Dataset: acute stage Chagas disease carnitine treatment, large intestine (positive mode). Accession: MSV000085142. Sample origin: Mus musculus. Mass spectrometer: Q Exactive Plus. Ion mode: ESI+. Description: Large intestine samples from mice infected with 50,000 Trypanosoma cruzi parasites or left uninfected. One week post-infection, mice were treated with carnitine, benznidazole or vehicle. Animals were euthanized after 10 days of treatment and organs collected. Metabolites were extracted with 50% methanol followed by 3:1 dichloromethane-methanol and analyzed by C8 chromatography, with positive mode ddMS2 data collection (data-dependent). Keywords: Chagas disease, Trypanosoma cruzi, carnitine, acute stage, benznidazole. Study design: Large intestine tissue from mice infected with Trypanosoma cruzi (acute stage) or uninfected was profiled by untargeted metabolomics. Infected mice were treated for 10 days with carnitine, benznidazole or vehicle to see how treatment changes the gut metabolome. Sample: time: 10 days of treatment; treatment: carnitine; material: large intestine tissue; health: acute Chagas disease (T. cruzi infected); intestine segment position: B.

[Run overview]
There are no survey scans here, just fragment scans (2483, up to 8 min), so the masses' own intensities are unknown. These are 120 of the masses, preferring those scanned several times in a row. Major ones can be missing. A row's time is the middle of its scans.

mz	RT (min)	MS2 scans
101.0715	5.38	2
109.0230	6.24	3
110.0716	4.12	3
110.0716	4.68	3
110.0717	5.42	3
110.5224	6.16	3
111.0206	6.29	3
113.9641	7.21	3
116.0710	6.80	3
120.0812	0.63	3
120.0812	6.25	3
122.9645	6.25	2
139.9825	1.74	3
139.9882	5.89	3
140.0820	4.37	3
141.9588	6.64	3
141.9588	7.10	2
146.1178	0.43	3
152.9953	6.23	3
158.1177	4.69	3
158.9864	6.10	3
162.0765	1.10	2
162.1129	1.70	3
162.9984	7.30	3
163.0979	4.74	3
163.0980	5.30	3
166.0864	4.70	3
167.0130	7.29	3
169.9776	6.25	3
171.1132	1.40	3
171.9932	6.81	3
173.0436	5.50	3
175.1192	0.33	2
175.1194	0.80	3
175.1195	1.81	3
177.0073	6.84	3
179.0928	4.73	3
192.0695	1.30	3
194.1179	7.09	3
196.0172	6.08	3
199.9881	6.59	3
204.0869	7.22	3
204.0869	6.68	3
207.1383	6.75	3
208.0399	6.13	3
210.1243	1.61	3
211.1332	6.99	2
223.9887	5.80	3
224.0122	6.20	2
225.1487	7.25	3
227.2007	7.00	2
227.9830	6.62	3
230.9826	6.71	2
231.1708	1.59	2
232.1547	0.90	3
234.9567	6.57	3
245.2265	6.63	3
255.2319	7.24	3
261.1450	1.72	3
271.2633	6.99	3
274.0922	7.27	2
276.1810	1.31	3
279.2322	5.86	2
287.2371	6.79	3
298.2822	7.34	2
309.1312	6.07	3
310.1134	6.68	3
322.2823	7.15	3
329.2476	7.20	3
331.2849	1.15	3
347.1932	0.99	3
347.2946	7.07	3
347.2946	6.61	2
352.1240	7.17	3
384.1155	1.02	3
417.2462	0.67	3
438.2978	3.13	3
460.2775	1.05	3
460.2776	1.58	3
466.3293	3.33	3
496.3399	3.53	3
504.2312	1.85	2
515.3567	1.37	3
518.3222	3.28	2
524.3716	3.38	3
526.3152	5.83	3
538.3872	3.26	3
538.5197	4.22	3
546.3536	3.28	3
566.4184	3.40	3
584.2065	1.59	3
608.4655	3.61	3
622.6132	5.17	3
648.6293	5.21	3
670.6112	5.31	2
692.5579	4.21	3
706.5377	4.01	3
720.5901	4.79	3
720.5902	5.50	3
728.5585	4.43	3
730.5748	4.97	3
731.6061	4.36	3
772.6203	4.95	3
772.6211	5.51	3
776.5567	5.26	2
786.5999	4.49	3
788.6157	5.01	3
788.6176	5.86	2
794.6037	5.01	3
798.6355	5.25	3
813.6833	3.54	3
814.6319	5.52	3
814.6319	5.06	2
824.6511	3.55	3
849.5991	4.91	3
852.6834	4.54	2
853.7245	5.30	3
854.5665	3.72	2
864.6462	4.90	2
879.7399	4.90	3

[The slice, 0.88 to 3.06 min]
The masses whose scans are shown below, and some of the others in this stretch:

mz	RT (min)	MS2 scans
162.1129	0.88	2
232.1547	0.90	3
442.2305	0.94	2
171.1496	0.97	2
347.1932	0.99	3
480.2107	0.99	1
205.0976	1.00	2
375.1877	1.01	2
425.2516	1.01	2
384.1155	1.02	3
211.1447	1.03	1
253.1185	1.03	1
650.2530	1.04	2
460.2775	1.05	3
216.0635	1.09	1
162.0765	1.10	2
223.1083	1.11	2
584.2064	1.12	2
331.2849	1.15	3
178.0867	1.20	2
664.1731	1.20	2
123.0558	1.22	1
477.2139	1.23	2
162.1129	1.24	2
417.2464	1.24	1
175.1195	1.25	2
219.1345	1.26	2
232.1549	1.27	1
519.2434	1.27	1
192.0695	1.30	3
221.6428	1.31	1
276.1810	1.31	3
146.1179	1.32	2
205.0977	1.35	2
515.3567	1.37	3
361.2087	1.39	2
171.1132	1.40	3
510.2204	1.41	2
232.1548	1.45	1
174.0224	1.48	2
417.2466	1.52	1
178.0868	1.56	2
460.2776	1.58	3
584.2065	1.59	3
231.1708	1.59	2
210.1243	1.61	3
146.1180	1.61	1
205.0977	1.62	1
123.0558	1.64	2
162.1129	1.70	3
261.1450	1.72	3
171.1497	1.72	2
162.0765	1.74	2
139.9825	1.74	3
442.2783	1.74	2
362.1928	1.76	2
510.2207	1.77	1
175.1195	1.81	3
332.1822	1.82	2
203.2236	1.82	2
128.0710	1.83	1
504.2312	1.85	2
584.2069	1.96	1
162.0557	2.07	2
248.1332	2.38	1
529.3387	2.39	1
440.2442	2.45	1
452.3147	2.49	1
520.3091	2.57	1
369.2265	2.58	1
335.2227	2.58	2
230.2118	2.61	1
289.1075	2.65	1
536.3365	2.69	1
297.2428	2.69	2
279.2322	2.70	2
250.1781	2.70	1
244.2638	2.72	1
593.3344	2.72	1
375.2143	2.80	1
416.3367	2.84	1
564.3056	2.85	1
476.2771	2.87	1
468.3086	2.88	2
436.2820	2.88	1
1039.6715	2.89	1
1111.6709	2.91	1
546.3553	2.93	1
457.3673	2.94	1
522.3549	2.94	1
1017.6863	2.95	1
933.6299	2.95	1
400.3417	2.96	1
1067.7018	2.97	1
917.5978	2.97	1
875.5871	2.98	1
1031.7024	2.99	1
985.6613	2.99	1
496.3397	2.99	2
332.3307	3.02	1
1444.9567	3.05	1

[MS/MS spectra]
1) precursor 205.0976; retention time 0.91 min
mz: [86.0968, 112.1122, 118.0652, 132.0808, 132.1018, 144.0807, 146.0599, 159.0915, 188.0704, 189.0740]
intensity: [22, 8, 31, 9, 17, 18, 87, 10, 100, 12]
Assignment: Formula C11H12N2O2, ion [M+H]+. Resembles Tryptophan (NC(Cc1c[nH]c2ccccc12)C(=O)O) but not peak for peak; possibly an isomer. The isomer O=C(O)CNCc1c[nH]c2ccccc12 fits about as well.
Peaks: 118.0652 C8H8N+ (loss of C3H5NO2) | 132.0808 C9H10N+ (loss of C2H3NO2) | 144.0807 C10H10N+ (loss of CH3NO2) | 146.0599 C9H8NO+ (loss of C2H5NO) | 159.0915 C10H11N2+ (loss of CH2O2) | 188.0704 C11H10NO2+ (loss of NH3)

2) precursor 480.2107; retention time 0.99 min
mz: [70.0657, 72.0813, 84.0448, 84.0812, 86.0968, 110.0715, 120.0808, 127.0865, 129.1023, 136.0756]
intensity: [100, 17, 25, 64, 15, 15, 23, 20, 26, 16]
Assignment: Ion C21H30N5O8+, likely [M+H]+ of C21H29N5O8; structure open. (p = 0.89).
Candidates for C21H29N5O8 [M+H]+, with the chance of each: NCC(=O)N1CCCC1C(=O)NC(CO)C(=O)NC(Cc1ccc(O)cc1)C(=O)NCC(=O)O (in silico) (20%) | none of these (80%)
Peaks: 70.0657 C4H8N+ | 72.0813 C4H10N+ | 84.0448 C4H6NO+ | 84.0812 C5H10N+ | 86.0968 C5H12N+ | 110.0715 C5H8N3+ | 120.0808 C8H10N+ | 127.0865 C6H11N2O+ | 129.1023 C6H13N2O+ | 136.0756 C8H10NO+

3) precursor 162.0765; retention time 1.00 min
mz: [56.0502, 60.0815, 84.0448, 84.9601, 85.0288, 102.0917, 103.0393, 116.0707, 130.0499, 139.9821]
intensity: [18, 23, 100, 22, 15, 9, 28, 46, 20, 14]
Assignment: Ion formula C6H12NO4+; adduct and structure open. (p = 1.00).
Peaks: 56.0502 C3H6N+ | 60.0815 C3H10N+ | 84.0448 C4H6NO+ (loss of C2H6O3) | 85.0288 C4H5O2+ (loss of C2H7NO2) | 103.0393 C4H7O3+ (loss of C2H5NO) | 116.0707 C5H10NO2+ (loss of CH2O2) | 130.0499 C5H8NO3+ (loss of CH4O)

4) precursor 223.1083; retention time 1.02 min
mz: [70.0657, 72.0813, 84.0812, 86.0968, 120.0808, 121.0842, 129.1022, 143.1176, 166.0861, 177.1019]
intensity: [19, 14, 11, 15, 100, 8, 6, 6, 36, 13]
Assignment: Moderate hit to Glycyl-L-phenylalanine, NCC(=O)NC(Cc1ccccc1)C(=O)O; C11H14N2O3 as [M+H]+. The formula is firmer than the structure.
Peaks: 70.0657 C4H8N+ | 72.0813 C4H10N+ | 84.0812 C5H10N+ | 86.0968 C5H12N+ | 120.0808 C8H10N+ | 166.0861 C9H12NO2+ (loss of C2H3NO) | 177.1019 C10H13N2O+ (loss of CH2O2)

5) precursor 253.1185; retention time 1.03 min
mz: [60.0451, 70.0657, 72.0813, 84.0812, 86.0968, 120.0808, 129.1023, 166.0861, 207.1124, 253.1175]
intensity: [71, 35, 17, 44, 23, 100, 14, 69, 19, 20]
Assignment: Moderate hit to Ser-phe, NC(CO)C(=O)NC(Cc1ccccc1)C(=O)O; C12H16N2O4 as [M+H]+. The formula is firmer than the structure.
Peaks: 60.0451 C2H6NO+ | 70.0657 C4H8N+ | 72.0813 C4H10N+ | 84.0812 C5H10N+ | 86.0968 C5H12N+ | 120.0808 C8H10N+ | 129.1023 C6H13N2O+ | 166.0861 C9H12NO2+ (loss of C3H5NO2) | 207.1124 C11H15N2O2+ (loss of CH2O2) | 253.1175 C12H17N2O4+ precursor

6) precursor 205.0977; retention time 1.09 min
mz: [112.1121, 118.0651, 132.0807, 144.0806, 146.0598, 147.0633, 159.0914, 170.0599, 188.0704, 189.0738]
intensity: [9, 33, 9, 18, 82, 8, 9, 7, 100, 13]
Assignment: [M+H]+ of Tryptophan (C11H12N2O2); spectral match. NC(Cc1c[nH]c2ccccc12)C(=O)O Could also be O=C(O)CNCc1c[nH]c2ccccc12.
Peaks: 118.0651 C8H8N+ (loss of C3H5NO2) | 132.0807 C9H10N+ (loss of C2H3NO2) | 144.0806 C10H10N+ (loss of CH3NO2) | 146.0598 C9H8NO+ (loss of C2H5NO) | 159.0914 C10H11N2+ (loss of CH2O2) | 170.0599 C11H8NO+ (loss of H2O + NH3) | 188.0704 C11H10NO2+ (loss of NH3)

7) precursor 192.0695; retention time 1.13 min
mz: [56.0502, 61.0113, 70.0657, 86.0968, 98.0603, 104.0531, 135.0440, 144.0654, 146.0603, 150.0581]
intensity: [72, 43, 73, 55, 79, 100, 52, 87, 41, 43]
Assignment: Formula C7H13NO3S, ion [M+H]+. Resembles N-acetyl-dl-methionine (CSCCC(NC(C)=O)C(=O)O) but not peak for peak; possibly an isomer.
Peaks: 56.0502 C3H6N+ | 61.0113 C2H5S+ | 70.0657 C4H8N+ | 86.0968 C5H12N+ | 98.0603 C5H8NO+ (loss of C2H6O2S) | 104.0531 C4H10NS+ (loss of C3H4O3) | 144.0654 C6H10NO3+ (loss of CH4S) | 150.0581 C5H12NO2S+ (loss of C2H2O)

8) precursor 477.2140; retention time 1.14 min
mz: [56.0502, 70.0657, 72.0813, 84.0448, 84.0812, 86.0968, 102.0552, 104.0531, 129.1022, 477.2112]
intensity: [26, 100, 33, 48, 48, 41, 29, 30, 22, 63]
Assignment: Ion C18H33N6O7S+, likely [M+H]+ of C18H32N6O7S; structure open. (p = 0.97). Likely class: Polypeptides.
Candidates for C18H32N6O7S [M+H]+, with the chance of each: CSCCC(NC(C)=O)C(=O)NC(CCC(=O)O)C(=O)NC(CCCNC(=N)N)C(=O)O (in silico) (11%) | none of these (89%)
Peaks: 56.0502 C3H6N+ | 70.0657 C4H8N+ | 72.0813 C4H10N+ | 84.0448 C4H6NO+ | 84.0812 C5H10N+ | 86.0968 C5H12N+ | 102.0552 C4H8NO2+ | 104.0531 C4H10NS+ | 129.1022 C6H13N2O+ | 477.2112 C18H33N6O7S+ precursor

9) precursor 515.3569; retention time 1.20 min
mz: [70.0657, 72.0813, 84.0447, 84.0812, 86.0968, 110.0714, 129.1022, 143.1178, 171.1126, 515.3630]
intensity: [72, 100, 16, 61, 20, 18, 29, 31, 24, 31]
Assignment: Ion formula C24H47N6O6+; adduct and structure open. (p = 1.00).
Peaks: 70.0657 C4H8N+ | 72.0813 C4H10N+ | 84.0447 C4H6NO+ | 84.0812 C5H10N+ | 86.0968 C5H12N+ | 110.0714 C5H8N3+ | 129.1022 C6H13N2O+ | 143.1178 C7H15N2O+ | 171.1126 C8H15N2O2+

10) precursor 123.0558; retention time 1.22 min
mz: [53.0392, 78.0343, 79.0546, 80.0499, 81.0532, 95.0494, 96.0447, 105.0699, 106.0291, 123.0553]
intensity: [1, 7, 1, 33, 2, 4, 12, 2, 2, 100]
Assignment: C6H6N2O, seen as [M+H]+. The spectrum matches Nicotinamide, NC(=O)c1cccnc1 (MSI level 2).
Peaks: 53.0392 C4H5+ (loss of C2H2N2O) | 78.0343 C5H4N+ (loss of CH3NO) | 80.0499 C5H6N+ (loss of HNCO) | 96.0447 C5H6NO+ (loss of HCN) | 106.0291 C6H4NO+ (loss of NH3) | 123.0553 C6H7N2O+ precursor

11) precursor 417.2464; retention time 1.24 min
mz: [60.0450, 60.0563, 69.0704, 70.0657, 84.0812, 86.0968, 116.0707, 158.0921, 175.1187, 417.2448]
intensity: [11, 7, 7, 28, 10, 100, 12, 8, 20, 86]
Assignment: Ion C17H33N6O6+, likely [M+H]+ of C17H32N6O6; structure open. (p = 1.00).
Peaks: 60.0450 C2H6NO+ | 69.0704 C5H9+ | 70.0657 C4H8N+ | 84.0812 C5H10N+ | 86.0968 C5H12N+ | 116.0707 C5H10NO2+ | 158.0921 C6H12N3O2+ | 175.1187 C6H15N4O2+ | 417.2448 C17H33N6O6+ precursor

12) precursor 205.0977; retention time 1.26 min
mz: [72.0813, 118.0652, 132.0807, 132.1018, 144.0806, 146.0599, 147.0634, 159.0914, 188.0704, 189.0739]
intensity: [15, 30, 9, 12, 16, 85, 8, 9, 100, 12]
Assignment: [M+H]+ of Tryptophan (C11H12N2O2); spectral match. NC(Cc1c[nH]c2ccccc12)C(=O)O Could also be O=C(O)CNCc1c[nH]c2ccccc12.
Peaks: 118.0652 C8H8N+ (loss of C3H5NO2) | 132.0807 C9H10N+ (loss of C2H3NO2) | 144.0806 C10H10N+ (loss of CH3NO2) | 146.0599 C9H8NO+ (loss of C2H5NO) | 159.0914 C10H11N2+ (loss of CH2O2) | 188.0704 C11H10NO2+ (loss of NH3)

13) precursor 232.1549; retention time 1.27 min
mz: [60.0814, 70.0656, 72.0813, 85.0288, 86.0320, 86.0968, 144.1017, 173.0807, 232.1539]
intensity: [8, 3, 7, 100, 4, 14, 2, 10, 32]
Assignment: CAR 4:0, C11H21NO4, [M+H]+ (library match).
Peaks: 60.0814 C3H10N+ | 85.0288 C4H5O2+ | 144.1017 C7H14NO2+ (loss of C4H8O2) | 173.0807 C8H13O4+ (loss of C3H9N) | 232.1539 C11H22NO4+ precursor

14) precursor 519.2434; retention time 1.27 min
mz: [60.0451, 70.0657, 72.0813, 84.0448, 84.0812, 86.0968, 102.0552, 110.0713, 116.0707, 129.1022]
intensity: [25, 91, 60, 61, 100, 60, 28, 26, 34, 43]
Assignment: Best ion formula, uncertain: C20H35N6O10+. The call may need more than this one scan. (p = 0.65).
Peaks: 60.0451 C2H6NO+ | 70.0657 C4H8N+ | 72.0813 C4H10N+ | 84.0448 C4H6NO+ | 84.0812 C5H10N+ | 86.0968 C5H12N+ | 102.0552 C4H8NO2+ | 110.0713 C5H8N3+ | 116.0707 C5H10NO2+ | 129.1022 C6H13N2O+

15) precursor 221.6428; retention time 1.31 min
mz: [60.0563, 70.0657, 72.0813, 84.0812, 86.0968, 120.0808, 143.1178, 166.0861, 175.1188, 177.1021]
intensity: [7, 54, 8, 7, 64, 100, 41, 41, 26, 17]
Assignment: No confident match or formula.

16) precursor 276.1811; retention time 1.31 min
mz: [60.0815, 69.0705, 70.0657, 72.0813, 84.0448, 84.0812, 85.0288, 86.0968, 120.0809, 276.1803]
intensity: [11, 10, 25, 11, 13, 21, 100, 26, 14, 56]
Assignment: Lipid: CAR 6:0;O (C13H25NO5, [M+H]+).
Peaks: 60.0815 C3H10N+ | 69.0705 C5H9+ | 70.0657 C4H8N+ | 72.0813 C4H10N+ | 84.0448 C4H6NO+ | 84.0812 C5H10N+ | 85.0288 C4H5O2+ | 86.0968 C5H12N+ | 120.0809 C8H10N+ | 276.1803 C13H26NO5+ precursor

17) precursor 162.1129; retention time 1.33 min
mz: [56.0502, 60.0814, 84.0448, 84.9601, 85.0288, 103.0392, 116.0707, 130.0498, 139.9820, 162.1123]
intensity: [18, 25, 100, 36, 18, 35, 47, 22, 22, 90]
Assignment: Ion formula C7H16NO3+; adduct and structure open. (p = 0.94).
Peaks: 56.0502 C3H6N+ | 60.0814 C3H10N+ | 84.0448 C4H6NO+ | 85.0288 C4H5O2+ | 103.0392 C4H7O3+ (loss of C3H9N) | 116.0707 C5H10NO2+ (loss of C2H6O) | 162.1123 C7H16NO3+ precursor

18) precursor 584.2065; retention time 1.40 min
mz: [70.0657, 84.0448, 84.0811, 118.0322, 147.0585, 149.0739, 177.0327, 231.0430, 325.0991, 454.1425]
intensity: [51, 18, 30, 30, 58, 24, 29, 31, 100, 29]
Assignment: Ion C21H38N5O10S2+, likely [M+H]+ of C21H37N5O10S2; structure open. (p = 0.94).
Candidates for C21H37N5O10S2 [M+H]+, with the chance of each: CC(C)(CO)C(O)C(=O)NCCC(=O)NCCSSCC(NC(=O)CCC(N)C(=O)O)C(=O)NCC(=O)O (in silico) (23%) | none of these (77%)
Peaks: 70.0657 C4H8N+ | 84.0448 C4H6NO+ | 84.0811 C5H10N+ | 118.0322 C4H8NOS+ | 147.0585 C5H11N2OS+ | 149.0739 C5H13N2OS+ | 177.0327 C5H9N2O3S+ | 454.1425 C15H28N5O7S2+

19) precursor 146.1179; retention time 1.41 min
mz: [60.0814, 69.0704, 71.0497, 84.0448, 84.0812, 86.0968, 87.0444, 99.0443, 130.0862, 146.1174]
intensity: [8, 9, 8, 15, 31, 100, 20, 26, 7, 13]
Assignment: Ion formula C7H16NO2+; adduct and structure open. (p = 1.00).
Peaks: 60.0814 C3H10N+ (loss of C4H6O2) | 69.0704 C5H9+ (loss of C2H7NO2) | 71.0497 C4H7O+ (loss of C3H9NO) | 84.0448 C4H6NO+ | 84.0812 C5H10N+ (loss of C2H6O2) | 86.0968 C5H12N+ (loss of C2H4O2) | 87.0444 C4H7O2+ (loss of C3H9N) | 130.0862 C6H12NO2+ (loss of CH4) | 146.1174 C7H16NO2+ precursor

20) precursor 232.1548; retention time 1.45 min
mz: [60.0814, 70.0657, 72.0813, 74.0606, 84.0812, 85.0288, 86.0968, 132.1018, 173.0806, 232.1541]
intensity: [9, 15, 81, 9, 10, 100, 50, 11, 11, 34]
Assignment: Level 3: CAR 4:0 | C11H21NO4 | [M+H]+.
Peaks: 60.0814 C3H10N+ | 70.0657 C4H8N+ | 72.0813 C4H10N+ | 74.0606 C3H8NO+ | 84.0812 C5H10N+ | 85.0288 C4H5O2+ | 86.0968 C5H12N+ | 132.1018 C6H14NO2+ | 173.0806 C8H13O4+ (loss of C3H9N) | 232.1541 C11H22NO4+ precursor

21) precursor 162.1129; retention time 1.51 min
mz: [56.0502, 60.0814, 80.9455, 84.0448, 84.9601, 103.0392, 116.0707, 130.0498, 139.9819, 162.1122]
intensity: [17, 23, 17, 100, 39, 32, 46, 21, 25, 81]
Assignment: Ion formula C7H16NO3+; adduct and structure open. (p = 0.94).
Peaks: 56.0502 C3H6N+ | 60.0814 C3H10N+ | 84.0448 C4H6NO+ | 103.0392 C4H7O3+ (loss of C3H9N) | 116.0707 C5H10NO2+ (loss of C2H6O) | 162.1122 C7H16NO3+ precursor

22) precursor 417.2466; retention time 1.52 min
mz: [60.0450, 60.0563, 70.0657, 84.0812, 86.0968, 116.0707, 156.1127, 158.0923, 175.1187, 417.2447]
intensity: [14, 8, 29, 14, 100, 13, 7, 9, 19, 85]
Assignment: Ion C17H33N6O6+, likely [M+H]+ of C17H32N6O6; structure open. (p = 0.99).
Peaks: 60.0450 C2H6NO+ | 70.0657 C4H8N+ | 84.0812 C5H10N+ | 86.0968 C5H12N+ | 116.0707 C5H10NO2+ | 156.1127 C7H14N3O+ | 158.0923 C6H12N3O2+ | 175.1187 C6H15N4O2+ | 417.2447 C17H33N6O6+ precursor

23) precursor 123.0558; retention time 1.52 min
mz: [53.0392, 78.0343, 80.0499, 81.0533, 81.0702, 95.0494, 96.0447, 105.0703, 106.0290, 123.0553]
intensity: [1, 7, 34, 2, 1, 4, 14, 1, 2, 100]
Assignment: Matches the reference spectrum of Nicotinamide. Formula C6H6N2O, ion [M+H]+, structure NC(=O)c1cccnc1. Ambiguous: Isonicotinamide (NC(=O)c1ccncc1) fits too.
Peaks: 53.0392 C4H5+ (loss of C2H2N2O) | 78.0343 C5H4N+ (loss of CH3NO) | 80.0499 C5H6N+ (loss of HNCO) | 96.0447 C5H6NO+ (loss of HCN) | 106.0290 C6H4NO+ (loss of NH3) | 123.0553 C6H7N2O+ precursor

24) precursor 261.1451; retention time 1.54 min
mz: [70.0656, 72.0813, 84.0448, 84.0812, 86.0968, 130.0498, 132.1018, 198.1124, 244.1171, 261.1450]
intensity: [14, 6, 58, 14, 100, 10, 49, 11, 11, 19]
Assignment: Formula C11H20N2O5, ion [M+H]+. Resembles gamma-Glutamylleucine (C(CC(=O)NC(CC(C)C)C(=O)O)C(N)C(=O)O) but not peak for peak; possibly an isomer.
Peaks: 84.0448 C4H6NO+ | 86.0968 C5H12N+ | 130.0498 C5H8NO3+ | 132.1018 C6H14NO2+ | 198.1124 C10H16NO3+ (loss of CH5NO2) | 261.1450 C11H21N2O5+ precursor

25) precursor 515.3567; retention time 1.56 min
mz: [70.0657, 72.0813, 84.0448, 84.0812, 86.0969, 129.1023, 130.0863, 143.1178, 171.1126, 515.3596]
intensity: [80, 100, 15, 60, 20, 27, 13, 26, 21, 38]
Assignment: Ion formula C24H47N6O6+; adduct and structure open. (p = 1.00). Likely class: Polypeptides.
Peaks: 70.0657 C4H8N+ | 72.0813 C4H10N+ | 84.0448 C4H6NO+ | 84.0812 C5H10N+ | 86.0969 C5H12N+ | 129.1023 C6H13N2O+ | 130.0863 C6H12NO2+ | 143.1178 C7H15N2O+ | 171.1126 C8H15N2O2+ | 515.3596 C24H47N6O6+ precursor

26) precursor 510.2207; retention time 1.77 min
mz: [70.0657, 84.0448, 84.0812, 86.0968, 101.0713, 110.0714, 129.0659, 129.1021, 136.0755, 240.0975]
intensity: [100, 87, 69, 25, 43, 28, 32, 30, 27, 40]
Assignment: Low-mass fragments fit 129.0659 C5H9N2O2+, 110.0714 C5H8N3+, 101.0713 C4H9N2O+, 86.0968 C5H12N+, 84.0812 C5H10N+, 84.0448 C4H6NO+, 70.0657 C4H8N+. Commonly read as 110.0714 (histidine immonium), 86.0968 (leucine or isoleucine immonium), 84.0812 (lysine or pipecolate immonium), though other structures fit.

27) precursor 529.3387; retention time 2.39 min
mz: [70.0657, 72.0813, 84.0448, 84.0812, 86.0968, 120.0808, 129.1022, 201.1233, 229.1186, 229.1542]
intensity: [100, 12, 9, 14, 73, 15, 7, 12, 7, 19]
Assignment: Formula candidates: C29H45N4O5+ 0.15. Low-mass fragments fit 120.0808 C8H10N+, 86.0968 C5H12N+, 84.0812 C5H10N+, 84.0448 C4H6NO+, 72.0813 C4H10N+, 70.0657 C4H8N+. Commonly read as 86.0968 (leucine or isoleucine immonium), 70.0657 (proline immonium), though other structures fit.

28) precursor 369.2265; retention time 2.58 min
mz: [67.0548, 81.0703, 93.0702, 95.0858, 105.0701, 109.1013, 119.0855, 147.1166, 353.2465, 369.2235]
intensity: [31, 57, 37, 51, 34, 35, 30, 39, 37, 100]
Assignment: Low-mass fragments fit 147.1166 C11H15+, 119.0855 C9H11+, 109.1013 C8H13+, 105.0701 C8H9+, 95.0858 C7H11+, 93.0702 C7H9+, 81.0703 C6H9+, 67.0548 C5H7+.

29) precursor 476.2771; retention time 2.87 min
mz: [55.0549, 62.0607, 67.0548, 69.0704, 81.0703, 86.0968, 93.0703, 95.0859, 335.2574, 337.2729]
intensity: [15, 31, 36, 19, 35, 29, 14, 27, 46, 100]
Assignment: Ion formula C23H43NO7P+; adduct and structure open. (p = 0.98).
Peaks: 55.0549 C4H7+ | 62.0607 C2H8NO+ | 67.0548 C5H7+ | 69.0704 C5H9+ | 81.0703 C6H9+ | 86.0968 C5H12N+ | 93.0703 C7H9+ | 95.0859 C7H11+ | 335.2574 C21H35O3+ | 337.2729 C21H37O3+

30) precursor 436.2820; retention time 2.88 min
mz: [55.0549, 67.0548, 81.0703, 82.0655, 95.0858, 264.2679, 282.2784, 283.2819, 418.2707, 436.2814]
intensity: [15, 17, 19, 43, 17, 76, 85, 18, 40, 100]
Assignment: Ion formula C21H43NO6P+; adduct and structure open. (p = 1.00).
Peaks: 55.0549 C4H7+ | 67.0548 C5H7+ | 81.0703 C6H9+ | 82.0655 C5H8N+ | 95.0858 C7H11+ | 264.2679 C18H34N+ | 282.2784 C18H36NO+ | 418.2707 C21H41NO5P+ (loss of H2O) | 436.2814 C21H43NO6P+ precursor

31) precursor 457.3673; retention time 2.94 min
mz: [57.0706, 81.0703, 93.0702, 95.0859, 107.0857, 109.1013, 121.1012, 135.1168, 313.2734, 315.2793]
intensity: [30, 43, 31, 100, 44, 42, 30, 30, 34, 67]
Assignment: Best ion formula, uncertain: C30H49O3+. (p = 0.65).
Candidates for C30H48O3 [M+H]+, with the chance of each: Polpunonic acid, CC1C(=O)CCC2C1(C)CCC1C2(C)CCC2(C)C3CC(C)(C(=O)O)CCC3(C)CCC12C (17%) | Katonic acid, CC1(C(=O)O)CCC2(C)CCC3(C)C(=CCC4C5(C)CCC(O)C(C)(C)C5CCC43C)C2C1 (4%) | 28-oxoallobetulin, CC1(C)CCC23CCC4(C)C(CCC5C6(C)CCC(O)C(C)(C)C6CCC54C)C2C1OC3=O (4%) | none of these (75%)
Peaks: 57.0706 C4H9+ | 81.0703 C6H9+ | 93.0702 C7H9+ | 95.0859 C7H11+ | 107.0857 C8H11+ | 109.1013 C8H13+ | 121.1012 C9H13+ | 135.1168 C10H15+ | 313.2734 C19H37O3+

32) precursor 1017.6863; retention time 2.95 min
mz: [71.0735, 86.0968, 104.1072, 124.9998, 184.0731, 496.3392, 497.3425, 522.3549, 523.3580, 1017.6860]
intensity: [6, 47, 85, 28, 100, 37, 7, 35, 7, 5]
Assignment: Low-mass fragments fit 104.1072 C5H14NO+, 86.0968 C5H12N+. Commonly read as 104.1072 (choline), though other structures fit.

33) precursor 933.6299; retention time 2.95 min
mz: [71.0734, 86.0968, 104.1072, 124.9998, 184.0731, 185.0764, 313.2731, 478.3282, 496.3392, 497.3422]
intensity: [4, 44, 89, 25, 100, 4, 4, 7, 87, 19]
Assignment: Low-mass fragments fit 104.1072 C5H14NO+, 86.0968 C5H12N+. Commonly read as 104.1072 (choline), though other structures fit.

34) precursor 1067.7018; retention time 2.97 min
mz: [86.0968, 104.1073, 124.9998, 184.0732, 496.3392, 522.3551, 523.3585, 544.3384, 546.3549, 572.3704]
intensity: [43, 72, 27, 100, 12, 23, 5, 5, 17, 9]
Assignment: A weak lead: LPC 19:2, C27H52NO7P, [2M+H]+. This ion alone may not settle the call. (p = 0.70).
Peaks: 86.0968 C5H12N+ | 104.1073 C5H14NO+ | 124.9998 C2H6O4P+ | 184.0732 C5H15NO4P+

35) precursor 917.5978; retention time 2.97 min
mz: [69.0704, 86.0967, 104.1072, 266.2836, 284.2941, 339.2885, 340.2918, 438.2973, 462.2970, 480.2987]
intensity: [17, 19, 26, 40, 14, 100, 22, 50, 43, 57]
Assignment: Best ion formula, uncertain: C44H91N2O13P2+. This ion alone may not settle the call. (p = 0.70).
Peaks: 69.0704 C5H9+ | 86.0967 C5H12N+ | 104.1072 C5H14NO+ | 266.2836 C18H36N+ | 284.2941 C18H38NO+ | 339.2885 C21H39O3+ | 438.2973 C21H45NO6P+ | 462.2970 C23H45NO6P+

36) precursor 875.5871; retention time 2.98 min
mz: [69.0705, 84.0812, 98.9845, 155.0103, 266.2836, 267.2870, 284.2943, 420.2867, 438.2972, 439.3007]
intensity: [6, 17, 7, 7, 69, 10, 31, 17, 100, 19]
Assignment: Best ion formula, uncertain: C42H89N2O12P2+. (p = 0.58).
Peaks: 69.0705 C5H9+ | 84.0812 C5H10N+ | 98.9845 H4O4P+ | 155.0103 C3H8O5P+ | 266.2836 C18H36N+ | 284.2943 C18H38NO+ | 420.2867 C21H43NO5P+ | 438.2972 C21H45NO6P+

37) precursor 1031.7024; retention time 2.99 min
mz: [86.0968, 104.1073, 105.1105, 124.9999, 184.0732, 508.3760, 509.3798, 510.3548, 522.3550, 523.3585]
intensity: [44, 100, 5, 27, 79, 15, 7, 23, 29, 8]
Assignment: Low-mass fragments fit 104.1073 C5H14NO+, 86.0968 C5H12N+. Commonly read as 104.1073 (choline), though other structures fit.

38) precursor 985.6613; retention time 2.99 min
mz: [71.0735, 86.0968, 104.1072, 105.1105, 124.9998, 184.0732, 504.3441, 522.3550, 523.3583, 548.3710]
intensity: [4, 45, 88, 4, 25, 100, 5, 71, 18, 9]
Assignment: Low-mass fragments fit 104.1072 C5H14NO+, 86.0968 C5H12N+. Commonly read as 104.1072 (choline), though other structures fit.

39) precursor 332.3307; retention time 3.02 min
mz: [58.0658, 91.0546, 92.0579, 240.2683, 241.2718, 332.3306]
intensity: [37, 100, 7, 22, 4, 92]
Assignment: Ion formula C23H42N+; adduct and structure open. (p = 1.00).
Peaks: 58.0658 C3H8N+ | 91.0546 C7H7+ | 240.2683 C16H34N+ (loss of C7H8) | 332.3306 C23H42N+ precursor

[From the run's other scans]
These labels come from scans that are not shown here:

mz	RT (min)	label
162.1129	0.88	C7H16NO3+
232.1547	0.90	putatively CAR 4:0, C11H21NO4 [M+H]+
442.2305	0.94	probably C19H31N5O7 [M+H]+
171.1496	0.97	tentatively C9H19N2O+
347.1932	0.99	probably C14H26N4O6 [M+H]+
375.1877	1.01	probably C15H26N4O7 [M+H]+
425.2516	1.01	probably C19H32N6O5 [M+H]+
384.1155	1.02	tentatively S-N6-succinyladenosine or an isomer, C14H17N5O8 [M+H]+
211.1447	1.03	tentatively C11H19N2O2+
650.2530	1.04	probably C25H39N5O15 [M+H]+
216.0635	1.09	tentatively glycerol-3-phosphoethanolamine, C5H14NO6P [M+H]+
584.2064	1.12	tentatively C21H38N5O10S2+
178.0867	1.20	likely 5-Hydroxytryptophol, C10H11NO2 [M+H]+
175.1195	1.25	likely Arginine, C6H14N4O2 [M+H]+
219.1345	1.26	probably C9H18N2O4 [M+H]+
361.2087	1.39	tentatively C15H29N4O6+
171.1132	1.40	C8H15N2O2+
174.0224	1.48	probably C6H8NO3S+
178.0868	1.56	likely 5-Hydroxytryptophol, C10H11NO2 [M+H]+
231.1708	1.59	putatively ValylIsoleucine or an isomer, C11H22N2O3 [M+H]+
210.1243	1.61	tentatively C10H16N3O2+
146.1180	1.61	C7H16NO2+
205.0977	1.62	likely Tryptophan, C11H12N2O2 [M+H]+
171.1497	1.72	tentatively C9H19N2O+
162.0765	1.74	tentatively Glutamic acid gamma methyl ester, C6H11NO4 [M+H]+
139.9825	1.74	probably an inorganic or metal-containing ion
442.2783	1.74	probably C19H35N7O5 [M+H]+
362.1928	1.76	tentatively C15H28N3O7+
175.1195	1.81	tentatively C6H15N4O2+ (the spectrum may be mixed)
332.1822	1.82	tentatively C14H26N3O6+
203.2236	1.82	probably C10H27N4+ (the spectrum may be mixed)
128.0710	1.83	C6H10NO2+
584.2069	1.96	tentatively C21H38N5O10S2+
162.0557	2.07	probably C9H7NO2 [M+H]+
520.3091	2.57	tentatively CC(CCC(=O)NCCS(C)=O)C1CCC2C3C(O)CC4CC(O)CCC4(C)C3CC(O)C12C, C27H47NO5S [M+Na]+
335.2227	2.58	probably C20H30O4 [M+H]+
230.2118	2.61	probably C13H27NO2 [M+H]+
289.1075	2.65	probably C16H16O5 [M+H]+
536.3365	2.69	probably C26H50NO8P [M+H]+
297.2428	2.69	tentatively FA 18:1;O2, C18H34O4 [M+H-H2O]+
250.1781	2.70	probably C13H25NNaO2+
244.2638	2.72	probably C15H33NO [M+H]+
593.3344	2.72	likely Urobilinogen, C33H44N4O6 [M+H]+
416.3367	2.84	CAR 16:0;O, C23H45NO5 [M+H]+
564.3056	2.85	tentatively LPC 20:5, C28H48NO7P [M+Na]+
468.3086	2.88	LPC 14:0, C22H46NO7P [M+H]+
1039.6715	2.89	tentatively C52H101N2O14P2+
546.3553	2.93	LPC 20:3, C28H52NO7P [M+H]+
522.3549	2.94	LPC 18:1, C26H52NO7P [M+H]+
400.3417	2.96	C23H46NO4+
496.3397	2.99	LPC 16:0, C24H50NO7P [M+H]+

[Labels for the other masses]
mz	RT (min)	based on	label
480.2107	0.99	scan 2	probably C21H29N5O8 [M+H]+
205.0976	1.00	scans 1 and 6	putatively Tryptophan or an isomer, C11H12N2O2 [M+H]+
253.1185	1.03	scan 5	tentatively Ser-phe or an isomer, C12H16N2O4 [M+H]+
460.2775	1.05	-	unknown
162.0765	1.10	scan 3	C6H12NO4+
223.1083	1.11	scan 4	tentatively Glycyl-L-phenylalanine or an isomer, C11H14N2O3 [M+H]+
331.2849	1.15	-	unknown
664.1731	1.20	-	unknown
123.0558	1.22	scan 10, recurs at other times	putatively Nicotinamide, C6H6N2O [M+H]+ (perhaps background, or a peak's tail)
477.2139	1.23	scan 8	probably C18H32N6O7S [M+H]+
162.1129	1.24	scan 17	C7H16NO3+
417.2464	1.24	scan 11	probably C17H32N6O6 [M+H]+
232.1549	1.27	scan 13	putatively CAR 4:0, C11H21NO4 [M+H]+
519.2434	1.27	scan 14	tentatively C20H35N6O10+
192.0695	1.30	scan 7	tentatively N-acetyl-dl-methionine or an isomer, C7H13NO3S [M+H]+
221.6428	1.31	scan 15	unknown
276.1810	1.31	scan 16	CAR 6:0;O, C13H25NO5 [M+H]+
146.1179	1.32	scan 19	C7H16NO2+
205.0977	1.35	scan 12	putatively Tryptophan or an isomer, C11H12N2O2 [M+H]+
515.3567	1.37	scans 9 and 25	C24H47N6O6+
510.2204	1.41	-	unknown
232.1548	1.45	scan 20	CAR 4:0, C11H21NO4 [M+H]+
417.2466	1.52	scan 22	probably C17H32N6O6 [M+H]+
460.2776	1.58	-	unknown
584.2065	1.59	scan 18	probably C21H37N5O10S2 [M+H]+
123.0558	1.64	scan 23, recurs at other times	putatively Nicotinamide or an isomer, C6H6N2O [M+H]+ (perhaps background, or a peak's tail)
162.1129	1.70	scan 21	C7H16NO3+
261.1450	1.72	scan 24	tentatively gamma-Glutamylleucine or an isomer, C11H20N2O5 [M+H]+
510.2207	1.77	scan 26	unknown
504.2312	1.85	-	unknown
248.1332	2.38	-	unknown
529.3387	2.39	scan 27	unknown
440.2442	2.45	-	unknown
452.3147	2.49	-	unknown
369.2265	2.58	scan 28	unknown
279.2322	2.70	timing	probably [M+H-2H2O]+ of the molecule that gives 297.2428 (tentatively FA 18:1;O2)
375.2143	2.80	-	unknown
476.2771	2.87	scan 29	C23H43NO7P+
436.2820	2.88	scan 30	C21H43NO6P+
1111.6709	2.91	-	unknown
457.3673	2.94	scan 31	tentatively C30H49O3+
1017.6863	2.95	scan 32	unknown
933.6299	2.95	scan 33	unknown
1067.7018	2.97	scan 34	tentatively LPC 19:2, C27H52NO7P [2M+H]+
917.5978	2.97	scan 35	tentatively C44H91N2O13P2+
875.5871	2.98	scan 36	tentatively C42H89N2O12P2+
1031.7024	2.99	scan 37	unknown
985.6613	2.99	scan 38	unknown
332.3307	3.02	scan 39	C23H42N+
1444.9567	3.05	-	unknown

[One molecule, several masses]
- At 2.69 min, 2 masses probably come from one molecule, tentatively FA 18:1;O2 (C18H34O4): 297.2428 [M+H-H2O]+ and 279.2322 [M+H-2H2O]+.